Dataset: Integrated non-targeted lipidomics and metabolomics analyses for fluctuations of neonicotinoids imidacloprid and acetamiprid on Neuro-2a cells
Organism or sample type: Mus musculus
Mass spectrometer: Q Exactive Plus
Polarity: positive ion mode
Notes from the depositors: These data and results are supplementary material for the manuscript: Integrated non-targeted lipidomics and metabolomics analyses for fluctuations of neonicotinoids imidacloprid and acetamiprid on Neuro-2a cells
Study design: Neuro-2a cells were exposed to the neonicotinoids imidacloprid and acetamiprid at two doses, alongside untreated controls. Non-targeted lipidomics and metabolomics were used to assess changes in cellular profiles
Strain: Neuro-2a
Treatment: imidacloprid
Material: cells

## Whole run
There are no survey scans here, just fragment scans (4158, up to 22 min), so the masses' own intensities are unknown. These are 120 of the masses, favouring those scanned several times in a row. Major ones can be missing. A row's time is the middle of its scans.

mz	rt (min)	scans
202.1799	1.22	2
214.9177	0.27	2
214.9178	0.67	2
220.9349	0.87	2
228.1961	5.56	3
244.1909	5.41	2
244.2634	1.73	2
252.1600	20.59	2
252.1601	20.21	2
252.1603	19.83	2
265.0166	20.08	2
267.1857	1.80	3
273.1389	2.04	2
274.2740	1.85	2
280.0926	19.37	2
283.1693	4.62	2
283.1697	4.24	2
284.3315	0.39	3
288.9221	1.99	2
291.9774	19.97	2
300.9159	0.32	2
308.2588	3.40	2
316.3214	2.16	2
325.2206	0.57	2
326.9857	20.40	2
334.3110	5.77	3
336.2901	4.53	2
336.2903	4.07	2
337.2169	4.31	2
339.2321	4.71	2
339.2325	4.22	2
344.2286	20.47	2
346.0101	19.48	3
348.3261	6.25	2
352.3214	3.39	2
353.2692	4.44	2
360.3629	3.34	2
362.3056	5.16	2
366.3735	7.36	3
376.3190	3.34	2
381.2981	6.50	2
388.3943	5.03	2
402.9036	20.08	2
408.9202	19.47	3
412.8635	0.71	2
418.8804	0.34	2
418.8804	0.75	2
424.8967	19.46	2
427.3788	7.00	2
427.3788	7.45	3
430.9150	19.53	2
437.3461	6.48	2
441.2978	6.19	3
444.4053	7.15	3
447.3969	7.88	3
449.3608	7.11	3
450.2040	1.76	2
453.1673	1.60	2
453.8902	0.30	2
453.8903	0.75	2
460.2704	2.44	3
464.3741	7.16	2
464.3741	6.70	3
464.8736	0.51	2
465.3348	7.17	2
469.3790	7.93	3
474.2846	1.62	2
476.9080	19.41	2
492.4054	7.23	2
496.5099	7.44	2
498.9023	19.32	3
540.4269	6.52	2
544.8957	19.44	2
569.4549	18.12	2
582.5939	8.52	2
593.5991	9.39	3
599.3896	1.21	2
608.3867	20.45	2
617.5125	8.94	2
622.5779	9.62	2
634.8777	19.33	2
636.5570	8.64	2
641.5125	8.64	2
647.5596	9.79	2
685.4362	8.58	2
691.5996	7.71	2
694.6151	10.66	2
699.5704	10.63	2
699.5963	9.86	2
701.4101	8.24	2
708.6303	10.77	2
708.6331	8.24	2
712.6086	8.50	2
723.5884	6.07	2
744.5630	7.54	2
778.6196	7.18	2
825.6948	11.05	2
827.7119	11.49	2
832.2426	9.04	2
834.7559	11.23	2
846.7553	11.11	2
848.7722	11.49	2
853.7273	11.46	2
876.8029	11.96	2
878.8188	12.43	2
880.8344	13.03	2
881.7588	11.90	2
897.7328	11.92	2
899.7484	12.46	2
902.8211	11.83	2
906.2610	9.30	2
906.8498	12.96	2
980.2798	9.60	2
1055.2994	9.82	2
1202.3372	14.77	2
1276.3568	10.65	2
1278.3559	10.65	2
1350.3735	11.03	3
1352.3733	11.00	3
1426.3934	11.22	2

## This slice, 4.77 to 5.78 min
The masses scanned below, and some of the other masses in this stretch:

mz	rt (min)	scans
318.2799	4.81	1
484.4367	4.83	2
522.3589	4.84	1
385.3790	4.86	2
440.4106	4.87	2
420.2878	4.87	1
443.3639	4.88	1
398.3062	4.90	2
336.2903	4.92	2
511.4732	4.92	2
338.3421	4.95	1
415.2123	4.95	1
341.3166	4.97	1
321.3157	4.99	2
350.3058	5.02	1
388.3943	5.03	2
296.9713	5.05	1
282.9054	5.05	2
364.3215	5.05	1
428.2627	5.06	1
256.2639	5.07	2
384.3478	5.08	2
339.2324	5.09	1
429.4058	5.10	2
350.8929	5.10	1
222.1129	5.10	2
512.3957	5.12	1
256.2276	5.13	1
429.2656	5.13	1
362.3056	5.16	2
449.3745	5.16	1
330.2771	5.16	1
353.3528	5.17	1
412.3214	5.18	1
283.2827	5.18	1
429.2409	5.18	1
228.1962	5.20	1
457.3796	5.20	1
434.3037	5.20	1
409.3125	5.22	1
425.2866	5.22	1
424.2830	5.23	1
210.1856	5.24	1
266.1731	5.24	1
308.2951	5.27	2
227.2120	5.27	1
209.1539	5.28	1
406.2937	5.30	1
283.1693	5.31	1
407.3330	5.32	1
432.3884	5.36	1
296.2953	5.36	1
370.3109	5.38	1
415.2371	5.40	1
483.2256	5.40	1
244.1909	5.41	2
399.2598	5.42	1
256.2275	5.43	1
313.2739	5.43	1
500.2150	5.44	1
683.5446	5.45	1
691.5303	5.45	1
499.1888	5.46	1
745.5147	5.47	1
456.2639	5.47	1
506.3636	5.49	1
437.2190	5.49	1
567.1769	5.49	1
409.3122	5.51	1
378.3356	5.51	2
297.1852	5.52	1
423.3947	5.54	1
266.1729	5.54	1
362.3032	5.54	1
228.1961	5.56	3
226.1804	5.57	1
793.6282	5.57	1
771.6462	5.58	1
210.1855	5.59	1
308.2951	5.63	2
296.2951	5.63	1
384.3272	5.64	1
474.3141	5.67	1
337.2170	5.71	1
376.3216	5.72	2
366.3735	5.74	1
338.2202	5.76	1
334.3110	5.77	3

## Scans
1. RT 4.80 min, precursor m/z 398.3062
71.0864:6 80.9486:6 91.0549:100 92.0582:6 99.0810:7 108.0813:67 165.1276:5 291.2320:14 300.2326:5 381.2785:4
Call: Level 3: related to FA 18:2 amide of benzylamine, with +CO (+27.9949 Da). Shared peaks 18, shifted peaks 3. That gives C26H39NO2 ([M+H]+). The scaffold is a hypothesis.
Assigned peaks: 300.2326 C20H30NO+ (loss of C6H10O) | 291.2320 C19H31O2+ | 165.1276 C11H17O+ | 108.0813 C7H10N+ | 91.0549 C7H7+

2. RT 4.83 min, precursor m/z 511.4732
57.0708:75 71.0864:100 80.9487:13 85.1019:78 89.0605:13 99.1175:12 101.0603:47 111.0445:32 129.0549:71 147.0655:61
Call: Ion formula C32H63O4+; adduct and structure open. Confidence 0.98. Likely class: Fatty Acyls.
Assigned peaks: 147.0655 C6H11O4+ | 129.0549 C6H9O3+ | 111.0445 C6H7O2+ | 101.0603 C5H9O2+ | 99.1175 C7H15+ | 85.1019 C6H13+ | 71.0864 C5H11+ | 57.0708 C4H9+

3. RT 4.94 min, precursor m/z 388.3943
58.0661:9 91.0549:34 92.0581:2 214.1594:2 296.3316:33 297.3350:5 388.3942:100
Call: [M]+ of C27H50N: N-Benzyldimethylstearyl ammonium, CCCCCCCCCCCCCCCCCC[N+](C)(C)Cc1ccccc1, or an isomer much like it. Confidence 0.96. Likely class: Benzene and substituted derivatives.
Assigned peaks: 388.3942 C27H50N+ (precursor) | 296.3316 C20H42N+ (loss of C7H8) | 91.0549 C7H7+ | 58.0661 C3H8N+

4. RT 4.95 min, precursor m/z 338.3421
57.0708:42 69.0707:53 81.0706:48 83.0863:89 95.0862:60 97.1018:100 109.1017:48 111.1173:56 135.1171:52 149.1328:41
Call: [M+H]+ of FA 22:1 amide, C22H43NO; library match, given at the level the spectrum supports. The chain is known only by its carbons and double bonds. (fatty acid amide).
Assigned peaks: 149.1328 C11H17+ | 135.1171 C10H15+ | 111.1173 C8H15+ | 109.1017 C8H13+ | 97.1018 C7H13+ | 95.0862 C7H11+ | 83.0863 C6H11+ | 81.0706 C6H9+ | 69.0707 C5H9+ | 57.0708 C4H9+

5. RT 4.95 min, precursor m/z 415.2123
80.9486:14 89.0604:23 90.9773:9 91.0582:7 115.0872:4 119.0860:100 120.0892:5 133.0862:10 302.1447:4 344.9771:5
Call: Ion C24H31O6+, likely [M+H]+ of C24H30O6; structure open. Confidence 0.79.
Assigned peaks: 119.0860 C9H11+

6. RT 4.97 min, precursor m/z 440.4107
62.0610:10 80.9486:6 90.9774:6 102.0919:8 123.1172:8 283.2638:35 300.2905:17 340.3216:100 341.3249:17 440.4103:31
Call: Ion C27H54NO3+, likely [M+H]+ of C27H53NO3; structure open. Confidence 0.95. Likely class: Fatty Acyls.
Ranked candidates for C27H53NO3 [M+H]+: CCCCCCCCCCCCCCCC(=O)OCCN1C(C)(C)CC(O)CC1(C)C (in silico) (0.20) | none of these (0.80)
Assigned peaks: 440.4103 C27H54NO3+ (precursor) | 340.3216 C21H42NO2+ | 300.2905 C18H38NO2+ | 283.2638 C18H35O2+ | 102.0919 C5H12NO+ | 62.0610 C2H8NO+

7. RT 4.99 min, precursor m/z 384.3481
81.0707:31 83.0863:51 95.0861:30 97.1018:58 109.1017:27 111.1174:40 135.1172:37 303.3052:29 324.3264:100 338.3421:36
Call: Ion formula C23H46NO3+; adduct and structure open. Confidence 0.99.
Assigned peaks: 338.3421 C22H44NO+ (loss of CH2O2) | 324.3264 C21H42NO+ (loss of C2H4O2) | 303.3052 C22H39+ | 135.1172 C10H15+ | 111.1174 C8H15+ | 109.1017 C8H13+ | 97.1018 C7H13+ | 95.0861 C7H11+ | 83.0863 C6H11+ | 81.0707 C6H9+

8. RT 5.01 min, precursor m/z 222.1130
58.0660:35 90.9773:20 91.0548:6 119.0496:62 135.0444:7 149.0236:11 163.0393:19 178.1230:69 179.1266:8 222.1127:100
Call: Ion formula C12H16NO3+; adduct and structure open. Confidence 1.00.
Ranked candidates for C12H16NO3 [M]+: C[N+](C)(C)CC(=O)c1ccc(C(=O)O)cc1 (in silico) (0.09) | C[N+](C)(C)C(C(=O)O)C(=O)c1ccccc1 (in silico) (0.07) | none of these (0.84)
Assigned peaks: 222.1127 C12H16NO3+ (precursor) | 178.1230 C11H16NO+ (loss of CO2) | 163.0393 C9H7O3+ (loss of C3H9N) | 149.0236 C8H5O3+ (loss of C4H11N) | 135.0444 C8H7O2+ (loss of C4H9NO) | 119.0496 C8H7O+ | 91.0548 C7H7+ | 58.0660 C3H8N+

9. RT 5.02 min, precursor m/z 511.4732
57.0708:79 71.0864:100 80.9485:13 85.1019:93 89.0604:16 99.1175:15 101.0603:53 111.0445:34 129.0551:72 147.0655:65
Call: Ion formula C32H63O4+; adduct and structure open. Confidence 0.98. Likely class: Fatty Acyls.
Assigned peaks: 147.0655 C6H11O4+ | 129.0551 C6H9O3+ | 111.0445 C6H7O2+ | 101.0603 C5H9O2+ | 99.1175 C7H15+ | 85.1019 C6H13+ | 71.0864 C5H11+ | 57.0708 C4H9+

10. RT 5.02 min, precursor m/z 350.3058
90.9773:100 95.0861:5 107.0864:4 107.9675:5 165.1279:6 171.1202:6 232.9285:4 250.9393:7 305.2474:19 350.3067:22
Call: Tentative composition C22H40NO2+. This ion alone may not settle the call. Much of the strong signal is not assigned to this ion.

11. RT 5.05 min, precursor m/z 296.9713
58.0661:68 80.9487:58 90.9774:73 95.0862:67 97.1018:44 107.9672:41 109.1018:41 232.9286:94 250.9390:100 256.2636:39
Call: Fragments with one fitting formula: 95.0862 C7H11+.

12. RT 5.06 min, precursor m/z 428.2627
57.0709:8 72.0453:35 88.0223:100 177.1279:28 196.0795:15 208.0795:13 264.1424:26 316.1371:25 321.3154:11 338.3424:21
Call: Ion C26H38NO2S+, likely [M+H]+ of C26H37NO2S; structure open. Confidence 0.80. Likely class: Benzene and substituted derivatives.
Ranked candidates for C26H37NO2S [M+H]+: Cc1cc(Cc2cc(C)cc(C(C)(C)C)c2OC(=S)N(C)C)c(O)c(C(C)(C)C)c1 (in silico) (0.19) | none of these (0.81)
Assigned peaks: 316.1371 C18H22NO2S+ | 264.1424 C15H22NOS+ | 208.0795 C11H14NOS+ | 196.0795 C10H14NOS+ | 177.1279 C12H17O+ | 88.0223 C3H6NS+ | 72.0453 C3H6NO+ | 57.0709 C4H9+

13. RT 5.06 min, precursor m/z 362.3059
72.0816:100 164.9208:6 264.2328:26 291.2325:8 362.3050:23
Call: Ion formula C23H40NO2+; adduct and structure open. Confidence 0.99. Likely class: Pyrrolidines.
Assigned peaks: 362.3050 C23H40NO2+ (precursor) | 291.2325 C19H31O2+ (loss of C4H9N) | 264.2328 C17H30NO+ (loss of C6H10O) | 72.0816 C4H10N+

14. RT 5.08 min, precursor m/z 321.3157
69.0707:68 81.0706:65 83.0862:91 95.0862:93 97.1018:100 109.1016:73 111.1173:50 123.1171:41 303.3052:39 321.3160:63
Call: Precursor ion composition C22H41O+; no structure assigned.
Assigned peaks: 321.3160 C22H41O+ (precursor) | 303.3052 C22H39+ (loss of H2O) | 111.1173 C8H15+ | 109.1016 C8H13+ | 97.1018 C7H13+ | 95.0862 C7H11+ | 83.0862 C6H11+ | 81.0706 C6H9+ | 69.0707 C5H9+

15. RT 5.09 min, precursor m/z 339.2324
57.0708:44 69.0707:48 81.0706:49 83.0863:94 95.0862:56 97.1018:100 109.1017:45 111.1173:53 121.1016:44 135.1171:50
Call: Fragments with one fitting formula: 135.1171 C10H15+, 121.1016 C9H13+, 111.1173 C8H15+, 109.1017 C8H13+, 97.1018 C7H13+, 95.0862 C7H11+, 83.0863 C6H11+, 81.0706 C6H9+, 69.0707 C5H9+, 57.0708 C4H9+.

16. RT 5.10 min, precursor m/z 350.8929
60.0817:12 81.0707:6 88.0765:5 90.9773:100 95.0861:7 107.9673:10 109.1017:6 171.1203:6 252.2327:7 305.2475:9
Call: Fragments with one fitting formula: 109.1017 C8H13+, 95.0861 C7H11+, 88.0765 C4H10NO+, 81.0707 C6H9+, 60.0817 C3H10N+.

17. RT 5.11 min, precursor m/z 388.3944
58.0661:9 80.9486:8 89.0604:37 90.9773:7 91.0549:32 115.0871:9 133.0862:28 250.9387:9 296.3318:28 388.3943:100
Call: Ion formula C27H50N+; adduct and structure open.

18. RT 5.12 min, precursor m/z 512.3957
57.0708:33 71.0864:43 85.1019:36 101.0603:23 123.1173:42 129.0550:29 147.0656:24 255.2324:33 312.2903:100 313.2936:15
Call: Ion C29H54NO6+, likely [M+H]+ of C29H53NO6; structure open. A better scan would help confirm this. Confidence 0.70.
Ranked candidates for C29H53NO6 [M+H]+: CCCCCCCCCCCCCC(=O)OCCN1C(C)(C)CC(OC(=O)CCC(=O)O)CC1(C)C (in silico) (0.11) | none of these (0.89)
Assigned peaks: 312.2903 C19H38NO2+ | 255.2324 C16H31O2+ | 147.0656 C6H11O4+ | 129.0550 C6H9O3+ | 101.0603 C5H9O2+ | 85.1019 C6H13+ | 71.0864 C5H11+ | 57.0708 C4H9+

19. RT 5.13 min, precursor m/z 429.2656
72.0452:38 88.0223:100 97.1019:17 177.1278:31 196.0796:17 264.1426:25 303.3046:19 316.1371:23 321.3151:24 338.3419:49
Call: Tentative composition C26H38NO2S+. The selected precursor is its M+1 isotope peak. Confidence 0.73.

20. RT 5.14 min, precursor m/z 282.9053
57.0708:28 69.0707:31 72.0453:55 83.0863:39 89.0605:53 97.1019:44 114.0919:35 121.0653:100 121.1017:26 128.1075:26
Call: Fragments with one fitting formula: 72.0453 C3H6NO+, 69.0707 C5H9+, 57.0708 C4H9+.

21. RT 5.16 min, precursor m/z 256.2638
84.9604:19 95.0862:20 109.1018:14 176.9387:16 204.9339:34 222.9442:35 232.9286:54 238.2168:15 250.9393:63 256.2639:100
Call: Unknown.

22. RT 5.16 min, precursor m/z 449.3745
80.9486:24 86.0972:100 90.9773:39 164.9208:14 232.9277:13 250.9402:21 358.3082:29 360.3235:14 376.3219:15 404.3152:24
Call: Fragments with one fitting formula: 86.0972 C5H12N+. Possible markers: 86.0972 (leucine or isoleucine immonium).

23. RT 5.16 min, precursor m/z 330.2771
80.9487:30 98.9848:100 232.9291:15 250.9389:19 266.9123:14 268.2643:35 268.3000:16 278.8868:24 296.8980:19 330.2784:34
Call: Ion formula C20H37NNaO+; adduct and structure open. This ion alone may not settle the call.

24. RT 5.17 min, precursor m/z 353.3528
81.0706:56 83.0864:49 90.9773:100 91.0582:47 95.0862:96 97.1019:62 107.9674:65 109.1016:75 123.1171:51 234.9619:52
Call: Tentative composition C22H45N2O+. This ion alone may not settle the call. Confidence 0.53.
Assigned peaks: 109.1016 C8H13+ | 97.1019 C7H13+ | 95.0862 C7H11+ | 83.0864 C6H11+ | 81.0706 C6H9+

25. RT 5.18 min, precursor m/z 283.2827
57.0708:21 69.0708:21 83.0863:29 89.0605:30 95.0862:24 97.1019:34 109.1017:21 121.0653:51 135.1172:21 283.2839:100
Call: Tentative composition C18H36NO+. The selected precursor is its M+1 isotope peak. Confidence 0.55.

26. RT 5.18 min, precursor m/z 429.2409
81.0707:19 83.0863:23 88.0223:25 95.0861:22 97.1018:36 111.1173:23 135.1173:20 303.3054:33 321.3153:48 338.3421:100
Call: Fragments with one fitting formula: 135.1173 C10H15+, 111.1173 C8H15+, 97.1018 C7H13+, 95.0861 C7H11+, 83.0863 C6H11+, 81.0707 C6H9+.

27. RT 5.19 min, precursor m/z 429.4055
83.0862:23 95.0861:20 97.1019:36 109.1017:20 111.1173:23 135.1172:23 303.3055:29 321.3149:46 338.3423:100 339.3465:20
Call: Tentative composition C25H53N2O3+. Confidence 0.78.
Assigned peaks: 338.3423 C22H44NO+ (loss of C3H9NO2) | 303.3055 C22H39+ | 135.1172 C10H15+ | 111.1173 C8H15+ | 109.1017 C8H13+ | 97.1019 C7H13+ | 95.0861 C7H11+ | 83.0862 C6H11+

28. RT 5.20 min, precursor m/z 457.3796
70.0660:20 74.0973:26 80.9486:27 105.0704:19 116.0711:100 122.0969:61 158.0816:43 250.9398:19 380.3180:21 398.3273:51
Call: Fragments with one fitting formula: 158.0816 C7H12NO3+, 122.0969 C8H12N+, 116.0711 C5H10NO2+, 105.0704 C8H9+, 74.0973 C4H12N+, 70.0660 C4H8N+. Possible markers: 70.0660 (proline immonium).

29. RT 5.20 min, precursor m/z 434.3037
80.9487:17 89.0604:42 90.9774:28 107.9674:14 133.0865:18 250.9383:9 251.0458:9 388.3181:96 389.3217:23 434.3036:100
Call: Tentative composition C27H41NNaO2+. This ion alone may not settle the call. Much of the strong signal is not assigned to this ion.

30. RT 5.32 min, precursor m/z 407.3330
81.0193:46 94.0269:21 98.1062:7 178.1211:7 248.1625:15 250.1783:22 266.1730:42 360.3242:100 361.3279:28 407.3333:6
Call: Tentative composition C23H45NNaO3+. The selected precursor is its M+1 isotope peak. Confidence 0.75.

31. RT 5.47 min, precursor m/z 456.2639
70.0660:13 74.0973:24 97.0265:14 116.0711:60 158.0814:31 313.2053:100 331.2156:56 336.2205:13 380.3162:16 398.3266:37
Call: Fragments with one fitting formula: 116.0711 C5H10NO2+, 74.0973 C4H12N+, 70.0660 C4H8N+.

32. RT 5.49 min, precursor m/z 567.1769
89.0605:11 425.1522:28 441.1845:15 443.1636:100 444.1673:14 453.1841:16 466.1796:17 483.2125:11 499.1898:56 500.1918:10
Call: Fragments with one fitting formula: 89.0605 C4H9O2+.

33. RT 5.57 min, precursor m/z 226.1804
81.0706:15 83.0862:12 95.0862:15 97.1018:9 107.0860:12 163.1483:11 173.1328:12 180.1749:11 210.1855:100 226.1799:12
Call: Tentative composition C13H24NO2+.

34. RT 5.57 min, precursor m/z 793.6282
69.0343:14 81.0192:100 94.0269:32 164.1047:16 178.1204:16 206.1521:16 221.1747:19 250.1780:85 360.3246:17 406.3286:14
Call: Fragments with one fitting formula: 69.0343 C4H5O+.

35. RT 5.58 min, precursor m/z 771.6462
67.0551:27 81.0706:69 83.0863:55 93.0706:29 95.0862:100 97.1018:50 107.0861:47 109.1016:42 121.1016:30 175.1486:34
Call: Fragments with one fitting formula: 121.1016 C9H13+, 109.1016 C8H13+, 107.0861 C8H11+, 97.1018 C7H13+, 95.0862 C7H11+, 93.0706 C7H9+, 83.0863 C6H11+, 81.0706 C6H9+, 67.0551 C5H7+.

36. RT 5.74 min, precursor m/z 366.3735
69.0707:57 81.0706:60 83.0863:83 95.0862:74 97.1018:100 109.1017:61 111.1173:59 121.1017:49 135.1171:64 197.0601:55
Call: Ion C24H48NO+, likely [M+H]+ of C24H47NO; structure open. Confidence 0.93. Likely class: Fatty Acyls.
Assigned peaks: 135.1171 C10H15+ | 121.1017 C9H13+ | 111.1173 C8H15+ | 109.1017 C8H13+ | 97.1018 C7H13+ | 95.0862 C7H11+ | 83.0863 C6H11+ | 81.0706 C6H9+ | 69.0707 C5H9+

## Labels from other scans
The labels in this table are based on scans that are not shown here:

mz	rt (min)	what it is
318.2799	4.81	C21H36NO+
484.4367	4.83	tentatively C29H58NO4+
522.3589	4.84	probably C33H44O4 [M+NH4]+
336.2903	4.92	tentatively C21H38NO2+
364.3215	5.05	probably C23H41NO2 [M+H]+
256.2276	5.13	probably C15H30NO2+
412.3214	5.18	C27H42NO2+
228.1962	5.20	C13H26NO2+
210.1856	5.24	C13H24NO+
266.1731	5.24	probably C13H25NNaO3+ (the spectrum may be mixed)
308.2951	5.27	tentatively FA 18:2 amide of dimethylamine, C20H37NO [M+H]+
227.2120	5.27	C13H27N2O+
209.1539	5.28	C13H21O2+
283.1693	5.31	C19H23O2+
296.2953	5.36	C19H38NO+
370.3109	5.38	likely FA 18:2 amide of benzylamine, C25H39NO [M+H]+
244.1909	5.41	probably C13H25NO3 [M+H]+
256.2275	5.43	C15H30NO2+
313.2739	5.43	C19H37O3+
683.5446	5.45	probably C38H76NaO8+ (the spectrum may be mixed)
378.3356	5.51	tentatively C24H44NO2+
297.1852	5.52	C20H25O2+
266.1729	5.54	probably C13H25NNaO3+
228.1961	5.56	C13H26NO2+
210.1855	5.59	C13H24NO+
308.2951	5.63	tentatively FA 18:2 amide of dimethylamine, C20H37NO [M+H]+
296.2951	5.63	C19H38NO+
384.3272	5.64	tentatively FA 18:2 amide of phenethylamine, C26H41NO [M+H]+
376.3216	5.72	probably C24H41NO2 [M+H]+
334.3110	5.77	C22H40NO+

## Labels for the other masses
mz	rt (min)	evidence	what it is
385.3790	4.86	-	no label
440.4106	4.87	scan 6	probably C27H53NO3 [M+H]+
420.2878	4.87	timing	probably [M+Na]+ of the molecule that gives 398.3062 (C26H39NO2)
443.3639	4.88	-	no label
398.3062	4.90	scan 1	probably C26H39NO2 [M+H]+
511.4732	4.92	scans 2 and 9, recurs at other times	C32H63O4+ (perhaps background, or a peak's tail)
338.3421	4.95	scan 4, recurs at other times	putatively FA 22:1 amide, C22H43NO [M+H]+, usually a lab contaminant (perhaps background, or a peak's tail)
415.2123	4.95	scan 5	probably C24H30O6 [M+H]+
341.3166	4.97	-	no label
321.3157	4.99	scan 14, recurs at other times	C22H41O+ (perhaps background, or a peak's tail)
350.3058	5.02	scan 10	tentatively C22H40NO2+ (the spectrum may be mixed)
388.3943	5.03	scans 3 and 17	N-Benzyldimethylstearyl ammonium or an isomer, C27H50N [M]+, usually a lab contaminant
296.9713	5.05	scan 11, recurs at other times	no label (perhaps background, or a peak's tail)
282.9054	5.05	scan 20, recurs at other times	no label (perhaps background, or a peak's tail)
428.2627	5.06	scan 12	probably C26H37NO2S [M+H]+
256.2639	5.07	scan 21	no label
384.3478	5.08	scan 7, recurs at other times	C23H46NO3+ (perhaps background, or a peak's tail)
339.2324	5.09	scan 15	no label
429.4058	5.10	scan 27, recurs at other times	tentatively C25H53N2O3+ (perhaps background, or a peak's tail)
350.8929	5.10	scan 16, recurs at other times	no label (perhaps background, or a peak's tail)
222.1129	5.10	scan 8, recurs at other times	C12H16NO3+ (perhaps background, or a peak's tail)
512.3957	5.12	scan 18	probably C29H53NO6 [M+H]+
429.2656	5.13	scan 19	perhaps an isotope peak of C26H38NO2S+
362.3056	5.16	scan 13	C23H40NO2+
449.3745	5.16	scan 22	no label
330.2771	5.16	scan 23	probably C20H37NNaO+
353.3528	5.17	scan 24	tentatively C22H45N2O+
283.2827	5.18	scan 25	perhaps an isotope peak of C18H36NO+
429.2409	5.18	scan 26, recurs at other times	no label (perhaps background, or a peak's tail)
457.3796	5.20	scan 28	no label
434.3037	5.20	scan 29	tentatively C27H41NNaO2+ (the spectrum may be mixed)
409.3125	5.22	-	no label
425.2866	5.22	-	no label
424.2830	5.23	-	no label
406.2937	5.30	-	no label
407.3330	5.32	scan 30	perhaps an isotope peak of C23H45NNaO3+
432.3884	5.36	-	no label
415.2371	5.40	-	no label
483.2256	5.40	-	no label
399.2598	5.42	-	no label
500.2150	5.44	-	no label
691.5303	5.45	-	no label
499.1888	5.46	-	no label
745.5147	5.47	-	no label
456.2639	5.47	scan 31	no label
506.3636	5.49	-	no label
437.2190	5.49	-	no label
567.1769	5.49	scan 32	no label
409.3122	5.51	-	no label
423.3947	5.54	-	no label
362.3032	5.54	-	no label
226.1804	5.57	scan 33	tentatively C13H24NO2+
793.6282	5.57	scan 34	no label
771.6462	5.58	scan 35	no label
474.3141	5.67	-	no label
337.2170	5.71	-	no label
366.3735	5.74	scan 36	probably C24H47NO [M+H]+
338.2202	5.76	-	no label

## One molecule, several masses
- At 4.90 min, 2 masses probably come from one molecule, C26H39NO2: 398.3062 [M+H]+ and 420.2878 [M+Na]+.